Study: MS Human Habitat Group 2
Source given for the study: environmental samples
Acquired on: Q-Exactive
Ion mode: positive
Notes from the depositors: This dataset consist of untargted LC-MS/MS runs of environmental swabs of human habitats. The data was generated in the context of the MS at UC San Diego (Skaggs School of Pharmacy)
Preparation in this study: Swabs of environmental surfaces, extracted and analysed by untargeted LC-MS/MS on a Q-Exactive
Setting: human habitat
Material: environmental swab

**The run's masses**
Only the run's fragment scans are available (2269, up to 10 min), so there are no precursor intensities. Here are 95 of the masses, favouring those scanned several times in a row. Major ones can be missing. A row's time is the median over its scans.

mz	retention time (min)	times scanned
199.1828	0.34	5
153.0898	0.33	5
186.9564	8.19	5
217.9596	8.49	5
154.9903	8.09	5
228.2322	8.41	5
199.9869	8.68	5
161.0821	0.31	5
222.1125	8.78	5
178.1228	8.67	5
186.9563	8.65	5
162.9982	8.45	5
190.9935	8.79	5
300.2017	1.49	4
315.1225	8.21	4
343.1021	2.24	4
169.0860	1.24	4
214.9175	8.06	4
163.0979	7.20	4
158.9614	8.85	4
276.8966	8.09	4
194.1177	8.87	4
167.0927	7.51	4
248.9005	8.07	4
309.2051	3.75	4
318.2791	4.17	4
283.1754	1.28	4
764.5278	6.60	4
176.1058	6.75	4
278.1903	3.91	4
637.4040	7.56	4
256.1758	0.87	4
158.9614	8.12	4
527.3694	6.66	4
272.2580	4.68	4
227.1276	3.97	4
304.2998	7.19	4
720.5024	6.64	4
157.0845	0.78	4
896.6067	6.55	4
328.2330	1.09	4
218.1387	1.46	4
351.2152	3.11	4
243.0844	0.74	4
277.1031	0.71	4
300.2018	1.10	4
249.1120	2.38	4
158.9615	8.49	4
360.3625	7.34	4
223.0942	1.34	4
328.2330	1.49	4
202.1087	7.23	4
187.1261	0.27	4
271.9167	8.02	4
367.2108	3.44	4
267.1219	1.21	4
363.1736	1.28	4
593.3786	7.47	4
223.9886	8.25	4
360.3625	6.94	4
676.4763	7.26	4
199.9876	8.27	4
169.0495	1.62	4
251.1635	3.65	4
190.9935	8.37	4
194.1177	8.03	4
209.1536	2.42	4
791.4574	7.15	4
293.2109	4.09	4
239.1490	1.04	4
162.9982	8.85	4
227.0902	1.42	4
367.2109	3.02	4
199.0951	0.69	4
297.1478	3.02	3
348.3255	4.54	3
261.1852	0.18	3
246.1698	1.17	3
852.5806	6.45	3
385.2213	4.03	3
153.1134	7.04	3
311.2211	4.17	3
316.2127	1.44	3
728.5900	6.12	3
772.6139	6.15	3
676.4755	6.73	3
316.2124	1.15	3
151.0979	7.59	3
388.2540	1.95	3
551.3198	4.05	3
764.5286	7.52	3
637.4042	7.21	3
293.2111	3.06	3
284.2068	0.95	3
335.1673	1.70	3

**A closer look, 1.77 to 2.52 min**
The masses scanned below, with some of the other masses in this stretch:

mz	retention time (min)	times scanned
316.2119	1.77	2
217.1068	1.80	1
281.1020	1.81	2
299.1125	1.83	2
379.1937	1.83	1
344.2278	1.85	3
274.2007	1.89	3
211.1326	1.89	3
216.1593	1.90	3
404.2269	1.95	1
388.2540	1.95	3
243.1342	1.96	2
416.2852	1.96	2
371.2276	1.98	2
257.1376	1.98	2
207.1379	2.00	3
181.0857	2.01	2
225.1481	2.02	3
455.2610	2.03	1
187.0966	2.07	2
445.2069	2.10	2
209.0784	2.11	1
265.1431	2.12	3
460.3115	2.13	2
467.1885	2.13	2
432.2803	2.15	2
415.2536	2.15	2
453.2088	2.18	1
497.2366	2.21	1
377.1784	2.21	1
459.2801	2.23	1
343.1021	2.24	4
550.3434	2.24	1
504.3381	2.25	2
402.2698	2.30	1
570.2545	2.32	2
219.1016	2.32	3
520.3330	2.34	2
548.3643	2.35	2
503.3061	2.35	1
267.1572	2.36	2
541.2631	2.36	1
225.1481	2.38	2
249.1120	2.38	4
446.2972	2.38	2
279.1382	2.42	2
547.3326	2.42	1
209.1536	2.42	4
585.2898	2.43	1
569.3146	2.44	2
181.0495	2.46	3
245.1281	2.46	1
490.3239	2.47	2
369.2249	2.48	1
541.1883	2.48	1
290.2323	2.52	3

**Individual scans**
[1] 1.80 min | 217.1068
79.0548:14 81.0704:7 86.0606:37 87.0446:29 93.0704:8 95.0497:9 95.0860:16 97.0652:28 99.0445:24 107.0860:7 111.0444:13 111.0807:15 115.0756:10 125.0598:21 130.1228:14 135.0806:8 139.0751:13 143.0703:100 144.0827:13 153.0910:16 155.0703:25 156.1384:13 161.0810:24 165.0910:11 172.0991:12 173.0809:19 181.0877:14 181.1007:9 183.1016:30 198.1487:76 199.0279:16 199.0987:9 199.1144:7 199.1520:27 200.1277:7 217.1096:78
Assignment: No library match. No confident formula. Precursor loses CH2O2 + H2O to 153.0910. Low-mass fragments fit 99.0445 C5H7O2+, 97.0652 C6H9O+, 95.0860 C7H11+, 87.0446 C4H7O2+, 86.0606 C4H8NO+.

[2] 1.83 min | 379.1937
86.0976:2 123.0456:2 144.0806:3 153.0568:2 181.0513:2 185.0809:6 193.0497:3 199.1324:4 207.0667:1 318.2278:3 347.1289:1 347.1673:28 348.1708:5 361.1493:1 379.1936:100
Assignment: C15H32NaO9+; most likely C15H32O9 as [M+Na]+. No structure assigned. Another ion of the same compound would help confirm this.

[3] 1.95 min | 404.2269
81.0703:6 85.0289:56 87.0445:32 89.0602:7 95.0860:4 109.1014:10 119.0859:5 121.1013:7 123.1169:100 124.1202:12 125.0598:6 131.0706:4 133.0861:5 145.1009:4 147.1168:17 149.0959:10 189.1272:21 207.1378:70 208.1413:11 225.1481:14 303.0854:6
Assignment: Peaks explained: 207.1378 C13H19O2+, 123.1169 C9H15+. Tentatively CC(=O)C=C(O)C1=C(C)CC(OC2OC(CO)C(O)C(O)C2O)CC1(C)C or a related isomer (C19H30O8, [M+NH4]+). Likely class: Prenol lipids.
Ranked candidates for C19H30O8 [M+NH4]+: 0.30 CC(=O)C=C(O)C1=C(C)CC(OC2OC(CO)C(O)C(O)C2O)CC1(C)C; 0.05 CC(=O)C=CC12OC1(C)CC(OC1OC(CO)C(O)C(O)C1O)CC2(C)C; 0.04 Citroside A, CC(=O)C=C=C1C(C)(C)CC(O)CC1(C)OC1OC(CO)C(O)C(O)C1O; 0.61 something else

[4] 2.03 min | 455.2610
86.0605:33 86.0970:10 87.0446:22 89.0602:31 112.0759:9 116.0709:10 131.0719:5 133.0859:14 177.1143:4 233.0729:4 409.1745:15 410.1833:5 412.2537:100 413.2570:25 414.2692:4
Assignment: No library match. No confident formula. Low-mass fragments fit 116.0709 C5H10NO2+, 89.0602 C4H9O2+, 87.0446 C4H7O2+, 86.0970 C5H12N+, 86.0605 C4H8NO+.

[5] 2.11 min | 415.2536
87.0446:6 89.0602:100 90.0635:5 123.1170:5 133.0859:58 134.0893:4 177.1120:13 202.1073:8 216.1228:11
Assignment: C18H38O10, [M+H]+: Nonaethylene glycol or an isomer (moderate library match). OCCOCCOCCOCCOCCOCCOCCOCCOCCO

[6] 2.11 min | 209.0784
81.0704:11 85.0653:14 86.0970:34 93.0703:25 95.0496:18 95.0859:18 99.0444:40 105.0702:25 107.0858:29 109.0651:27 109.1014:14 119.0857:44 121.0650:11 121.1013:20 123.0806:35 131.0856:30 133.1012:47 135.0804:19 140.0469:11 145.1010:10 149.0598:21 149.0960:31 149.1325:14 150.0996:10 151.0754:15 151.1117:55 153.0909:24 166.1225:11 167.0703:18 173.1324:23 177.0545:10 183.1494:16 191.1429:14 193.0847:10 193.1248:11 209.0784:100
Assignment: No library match. No confident formula. Low-mass fragments fit 109.0651 C7H9O+, 107.0858 C8H11+, 99.0444 C5H7O2+, 95.0859 C7H11+, 93.0703 C7H9+.

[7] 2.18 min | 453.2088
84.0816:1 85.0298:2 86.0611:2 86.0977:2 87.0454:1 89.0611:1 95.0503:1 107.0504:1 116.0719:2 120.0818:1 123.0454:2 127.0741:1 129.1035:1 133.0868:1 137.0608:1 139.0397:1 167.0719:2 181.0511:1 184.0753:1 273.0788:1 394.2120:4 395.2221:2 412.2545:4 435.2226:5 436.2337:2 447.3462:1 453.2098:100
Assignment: Appears at about the same time as scan 5, and together they fit one molecule, C18H38O10, as [M+H]+ there and [M+K]+ here. From this scan alone: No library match. No confident formula. Precursor loses C12H20O10 to 129.1035. Low-mass fragments fit 139.0397 C7H7O3+, 137.0608 C8H9O2+, 120.0818 C8H10N+, 84.0816 C5H10N+.

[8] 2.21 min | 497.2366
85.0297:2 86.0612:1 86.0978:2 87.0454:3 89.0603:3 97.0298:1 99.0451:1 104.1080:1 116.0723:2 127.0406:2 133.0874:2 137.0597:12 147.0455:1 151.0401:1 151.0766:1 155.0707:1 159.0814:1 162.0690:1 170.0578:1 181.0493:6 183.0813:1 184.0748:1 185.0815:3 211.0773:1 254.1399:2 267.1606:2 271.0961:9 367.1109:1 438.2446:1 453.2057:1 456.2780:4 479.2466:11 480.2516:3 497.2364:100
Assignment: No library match. No confident formula. Low-mass fragments fit 155.0707 C8H11O3+, 89.0603 C4H9O2+.

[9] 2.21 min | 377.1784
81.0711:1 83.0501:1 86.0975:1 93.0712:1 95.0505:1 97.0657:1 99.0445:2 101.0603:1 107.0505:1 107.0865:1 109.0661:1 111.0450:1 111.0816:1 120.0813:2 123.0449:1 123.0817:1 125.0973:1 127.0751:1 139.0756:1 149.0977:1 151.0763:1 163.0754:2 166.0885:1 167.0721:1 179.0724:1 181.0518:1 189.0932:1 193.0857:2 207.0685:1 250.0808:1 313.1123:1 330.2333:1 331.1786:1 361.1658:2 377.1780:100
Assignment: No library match. No confident formula. Low-mass fragments fit 123.0449 C7H7O2+, 120.0813 C8H10N+, 111.0450 C6H7O2+, 99.0445 C5H7O2+, 97.0657 C6H9O+.

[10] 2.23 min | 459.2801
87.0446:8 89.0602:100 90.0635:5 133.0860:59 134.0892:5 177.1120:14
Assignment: Fragments: 177.1120 C8H17O4+, 89.0602 C4H9O2+. C20H42O11, [M+H]+: decaethylene glycol or an isomer (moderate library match). OCCOCCOCCOCCOCCOCCOCCOCCOCCOCCO

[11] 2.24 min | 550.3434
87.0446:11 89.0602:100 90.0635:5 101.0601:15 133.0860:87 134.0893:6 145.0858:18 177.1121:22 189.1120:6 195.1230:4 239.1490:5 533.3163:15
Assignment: Assigned product ions: 177.1121 C8H17O4+, 89.0602 C4H9O2+. Tentatively OCCOCCOCCOCC(COCCOCCO)(COCCOCCO)COCCOCCO or a related isomer (C23H48O13, [M+NH4]+).

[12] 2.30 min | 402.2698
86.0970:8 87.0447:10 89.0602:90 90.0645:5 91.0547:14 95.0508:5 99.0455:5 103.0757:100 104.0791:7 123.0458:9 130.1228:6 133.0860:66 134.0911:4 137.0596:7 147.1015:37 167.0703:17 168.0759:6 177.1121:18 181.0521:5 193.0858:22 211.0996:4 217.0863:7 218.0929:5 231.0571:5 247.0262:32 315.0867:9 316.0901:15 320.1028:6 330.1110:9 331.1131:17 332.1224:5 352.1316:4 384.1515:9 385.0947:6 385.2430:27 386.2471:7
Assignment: Likely COCCOCCOCCOCCOCCOCCOCCOCCO (C17H36O9, [M+NH4]+). Likely class: Organooxygen compounds.
Ranked candidates for C17H36O9 [M+NH4]+: 0.72 COCCOCCOCCOCCOCCOCCOCCOCCO; 0.28 something else

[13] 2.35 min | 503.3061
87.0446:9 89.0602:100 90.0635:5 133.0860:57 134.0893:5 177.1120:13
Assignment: C22H46O12, seen as [M+H]+. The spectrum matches undecaethylene glycol, OCCOCCOCCOCCOCCOCCOCCOCCOCCOCCOCCO (MSI level 2). Class: Organooxygen compounds.

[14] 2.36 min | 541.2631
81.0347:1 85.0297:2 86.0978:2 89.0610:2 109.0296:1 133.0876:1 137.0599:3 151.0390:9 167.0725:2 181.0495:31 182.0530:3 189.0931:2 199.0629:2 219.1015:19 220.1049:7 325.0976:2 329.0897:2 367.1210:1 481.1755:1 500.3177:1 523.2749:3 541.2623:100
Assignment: Comes out with scan 13, and the two masses fit one molecule, C22H46O12, as [M+H]+ there and [M+K]+ here. Going by this scan only: Best ion formula, uncertain: C27H41O11+. This spectrum alone may not be enough to confirm it.

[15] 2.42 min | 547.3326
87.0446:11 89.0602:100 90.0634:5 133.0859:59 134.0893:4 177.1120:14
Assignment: Likely dodecaethylene glycol, OCCOCCOCCOCCOCCOCCOCCOCCOCCOCCOCCOCCO (C24H50O13, [M+H]+).
Ranked candidates for C24H50O13 [M+H]+: 0.84 dodecaethylene glycol, OCCOCCOCCOCCOCCOCCOCCOCCOCCOCCOCCOCCO; 0.16 something else

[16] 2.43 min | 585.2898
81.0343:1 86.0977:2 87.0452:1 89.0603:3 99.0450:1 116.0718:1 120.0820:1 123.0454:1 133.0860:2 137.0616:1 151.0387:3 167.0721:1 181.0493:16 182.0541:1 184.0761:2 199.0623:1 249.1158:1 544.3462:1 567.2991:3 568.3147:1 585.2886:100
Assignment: Appears at about the same time as scan 15, and the two masses fit one molecule, C24H50O13, as [M+H]+ there and [M+K]+ here. From this scan alone: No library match. No confident formula. Low-mass fragments fit 99.0450 C5H7O2+, 89.0603 C4H9O2+, 81.0343 C5H5O+.

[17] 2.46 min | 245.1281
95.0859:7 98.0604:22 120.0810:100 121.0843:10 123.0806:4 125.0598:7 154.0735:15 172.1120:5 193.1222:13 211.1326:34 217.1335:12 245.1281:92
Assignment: Tentatively cyclo(L-Phe-D-Pro), O=C1NC(Cc2ccccc2)C(=O)N2CCCC12 or a related isomer (C14H16N2O2, [M+H]+).

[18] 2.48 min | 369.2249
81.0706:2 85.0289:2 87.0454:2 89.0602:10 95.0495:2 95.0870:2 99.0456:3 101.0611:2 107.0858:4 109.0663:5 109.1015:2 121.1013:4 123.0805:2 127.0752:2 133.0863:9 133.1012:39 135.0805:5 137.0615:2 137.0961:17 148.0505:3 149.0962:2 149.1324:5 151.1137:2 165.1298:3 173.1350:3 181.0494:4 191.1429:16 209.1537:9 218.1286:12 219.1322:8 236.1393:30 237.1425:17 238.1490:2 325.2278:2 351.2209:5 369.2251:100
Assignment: Best ion formula, uncertain: C18H34NaO6+. Possibly formed in the source.

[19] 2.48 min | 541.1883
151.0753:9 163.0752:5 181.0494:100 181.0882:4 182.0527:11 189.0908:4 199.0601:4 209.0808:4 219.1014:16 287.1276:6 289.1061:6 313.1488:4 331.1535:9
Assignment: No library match. Candidate ion formulas, none certain: C20H33N2O15+ 0.35.

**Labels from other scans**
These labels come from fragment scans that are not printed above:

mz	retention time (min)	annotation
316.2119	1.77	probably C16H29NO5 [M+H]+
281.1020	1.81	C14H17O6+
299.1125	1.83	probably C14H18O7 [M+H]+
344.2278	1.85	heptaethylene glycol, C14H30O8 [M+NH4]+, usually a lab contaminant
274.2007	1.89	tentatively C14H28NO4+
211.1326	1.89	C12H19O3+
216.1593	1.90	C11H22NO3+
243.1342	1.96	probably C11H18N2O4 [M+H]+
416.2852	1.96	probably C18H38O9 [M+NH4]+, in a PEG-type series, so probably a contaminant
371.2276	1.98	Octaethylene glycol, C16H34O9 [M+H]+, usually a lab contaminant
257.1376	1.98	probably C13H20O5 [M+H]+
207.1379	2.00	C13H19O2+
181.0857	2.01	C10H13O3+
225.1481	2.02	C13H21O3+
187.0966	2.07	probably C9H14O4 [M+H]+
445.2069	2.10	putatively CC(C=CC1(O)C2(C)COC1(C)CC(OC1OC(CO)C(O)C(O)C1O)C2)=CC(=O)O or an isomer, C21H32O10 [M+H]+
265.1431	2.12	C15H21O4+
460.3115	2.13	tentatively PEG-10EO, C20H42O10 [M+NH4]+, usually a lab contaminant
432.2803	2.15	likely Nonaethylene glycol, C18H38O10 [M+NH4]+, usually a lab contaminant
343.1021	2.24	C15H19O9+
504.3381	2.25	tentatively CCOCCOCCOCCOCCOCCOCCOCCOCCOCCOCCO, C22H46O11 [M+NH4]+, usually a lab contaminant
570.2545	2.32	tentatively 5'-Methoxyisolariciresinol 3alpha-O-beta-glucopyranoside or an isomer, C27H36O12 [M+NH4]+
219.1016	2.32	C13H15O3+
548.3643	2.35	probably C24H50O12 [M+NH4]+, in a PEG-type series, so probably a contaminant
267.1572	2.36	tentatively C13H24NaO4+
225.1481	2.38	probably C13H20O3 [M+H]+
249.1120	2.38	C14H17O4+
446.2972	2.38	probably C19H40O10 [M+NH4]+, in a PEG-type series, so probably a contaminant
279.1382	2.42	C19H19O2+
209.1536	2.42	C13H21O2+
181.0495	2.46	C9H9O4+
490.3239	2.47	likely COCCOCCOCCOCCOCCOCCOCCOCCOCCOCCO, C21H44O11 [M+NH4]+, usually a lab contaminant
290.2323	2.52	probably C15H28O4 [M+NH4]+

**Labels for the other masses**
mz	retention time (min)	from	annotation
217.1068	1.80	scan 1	unknown
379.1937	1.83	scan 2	probably C15H32O9 [M+Na]+
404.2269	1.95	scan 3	tentatively CC(=O)C=C(O)C1=C(C)CC(OC2OC(CO)C(O)C(O)C2O)CC1(C)C or an isomer, C19H30O8 [M+NH4]+
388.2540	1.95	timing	probably [M+NH4]+ of the molecule that gives 371.2276 (Octaethylene glycol), usually a lab contaminant
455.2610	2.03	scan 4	unknown
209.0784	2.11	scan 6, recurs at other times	unknown (perhaps background, or a peak's tail)
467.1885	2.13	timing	probably [M+Na]+ of the molecule that gives 445.2069 (C21H32O10)
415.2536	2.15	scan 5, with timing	probably [M+H]+ of the molecule that gives 432.2803 (likely Nonaethylene glycol), usually a lab contaminant
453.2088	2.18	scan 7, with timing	probably [M+K]+ of the molecule that gives 432.2803 (likely Nonaethylene glycol), usually a lab contaminant
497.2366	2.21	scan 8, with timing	probably [M+K]+ of the molecule that gives 459.2801 (tentatively decaethylene glycol or an isomer), usually a lab contaminant
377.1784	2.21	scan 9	unknown
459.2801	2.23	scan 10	tentatively decaethylene glycol or an isomer, C20H42O11 [M+H]+, usually a lab contaminant
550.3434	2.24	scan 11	tentatively OCCOCCOCCOCC(COCCOCCO)(COCCOCCO)COCCOCCO or an isomer, C23H48O13 [M+NH4]+, usually a lab contaminant
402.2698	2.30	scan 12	likely COCCOCCOCCOCCOCCOCCOCCOCCO, C17H36O9 [M+NH4]+, usually a lab contaminant
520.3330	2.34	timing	probably [M+NH4]+ of the molecule that gives 503.3061 (putatively undecaethylene glycol), usually a lab contaminant
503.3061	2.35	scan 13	putatively undecaethylene glycol, C22H46O12 [M+H]+, usually a lab contaminant
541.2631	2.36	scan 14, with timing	tentatively C27H41O11+, though it may just be [M+K]+ of the molecule that gives 503.3061 (putatively undecaethylene glycol), usually a lab contaminant
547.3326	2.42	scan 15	likely dodecaethylene glycol, C24H50O13 [M+H]+, usually a lab contaminant
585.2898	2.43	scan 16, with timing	probably [M+K]+ of the molecule that gives 547.3326 (likely dodecaethylene glycol), usually a lab contaminant
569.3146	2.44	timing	probably [M+Na]+ of the molecule that gives 547.3326 (likely dodecaethylene glycol), usually a lab contaminant
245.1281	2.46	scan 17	tentatively cyclo(L-Phe-D-Pro) or an isomer, C14H16N2O2 [M+H]+
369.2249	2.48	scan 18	tentatively C18H34NaO6+
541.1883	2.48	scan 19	unknown

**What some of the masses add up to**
- At 1.98 min, 2 masses probably come from one molecule, Octaethylene glycol (C16H34O9), usually a lab contaminant: 371.2276 [M+H]+ and 388.2540 [M+NH4]+.
- At 2.10 min, 2 masses probably come from one molecule, putatively CC(C=CC1(O)C2(C)COC1(C)CC(OC1OC(CO)C(O)C(O)C1O)C2)=CC(=O)O or an isomer (C21H32O10): 445.2069 [M+H]+ and 467.1885 [M+Na]+.
- At 2.15 min, 3 masses probably come from one molecule, likely Nonaethylene glycol (C18H38O10), usually a lab contaminant: 432.2803 [M+NH4]+, 415.2536 [M+H]+ and 453.2088 [M+K]+.
- At 2.23 min, 2 masses probably come from one molecule, tentatively decaethylene glycol or an isomer (C20H42O11), usually a lab contaminant: 459.2801 [M+H]+ and 497.2366 [M+K]+.
- At 2.35 min, 2 masses probably come from one molecule, putatively undecaethylene glycol (C22H46O12), usually a lab contaminant: 503.3061 [M+H]+ and 520.3330 [M+NH4]+.
- At 2.42 min, 3 masses probably come from one molecule, likely dodecaethylene glycol (C24H50O13), usually a lab contaminant: 547.3326 [M+H]+, 569.3146 [M+Na]+ and 585.2898 [M+K]+.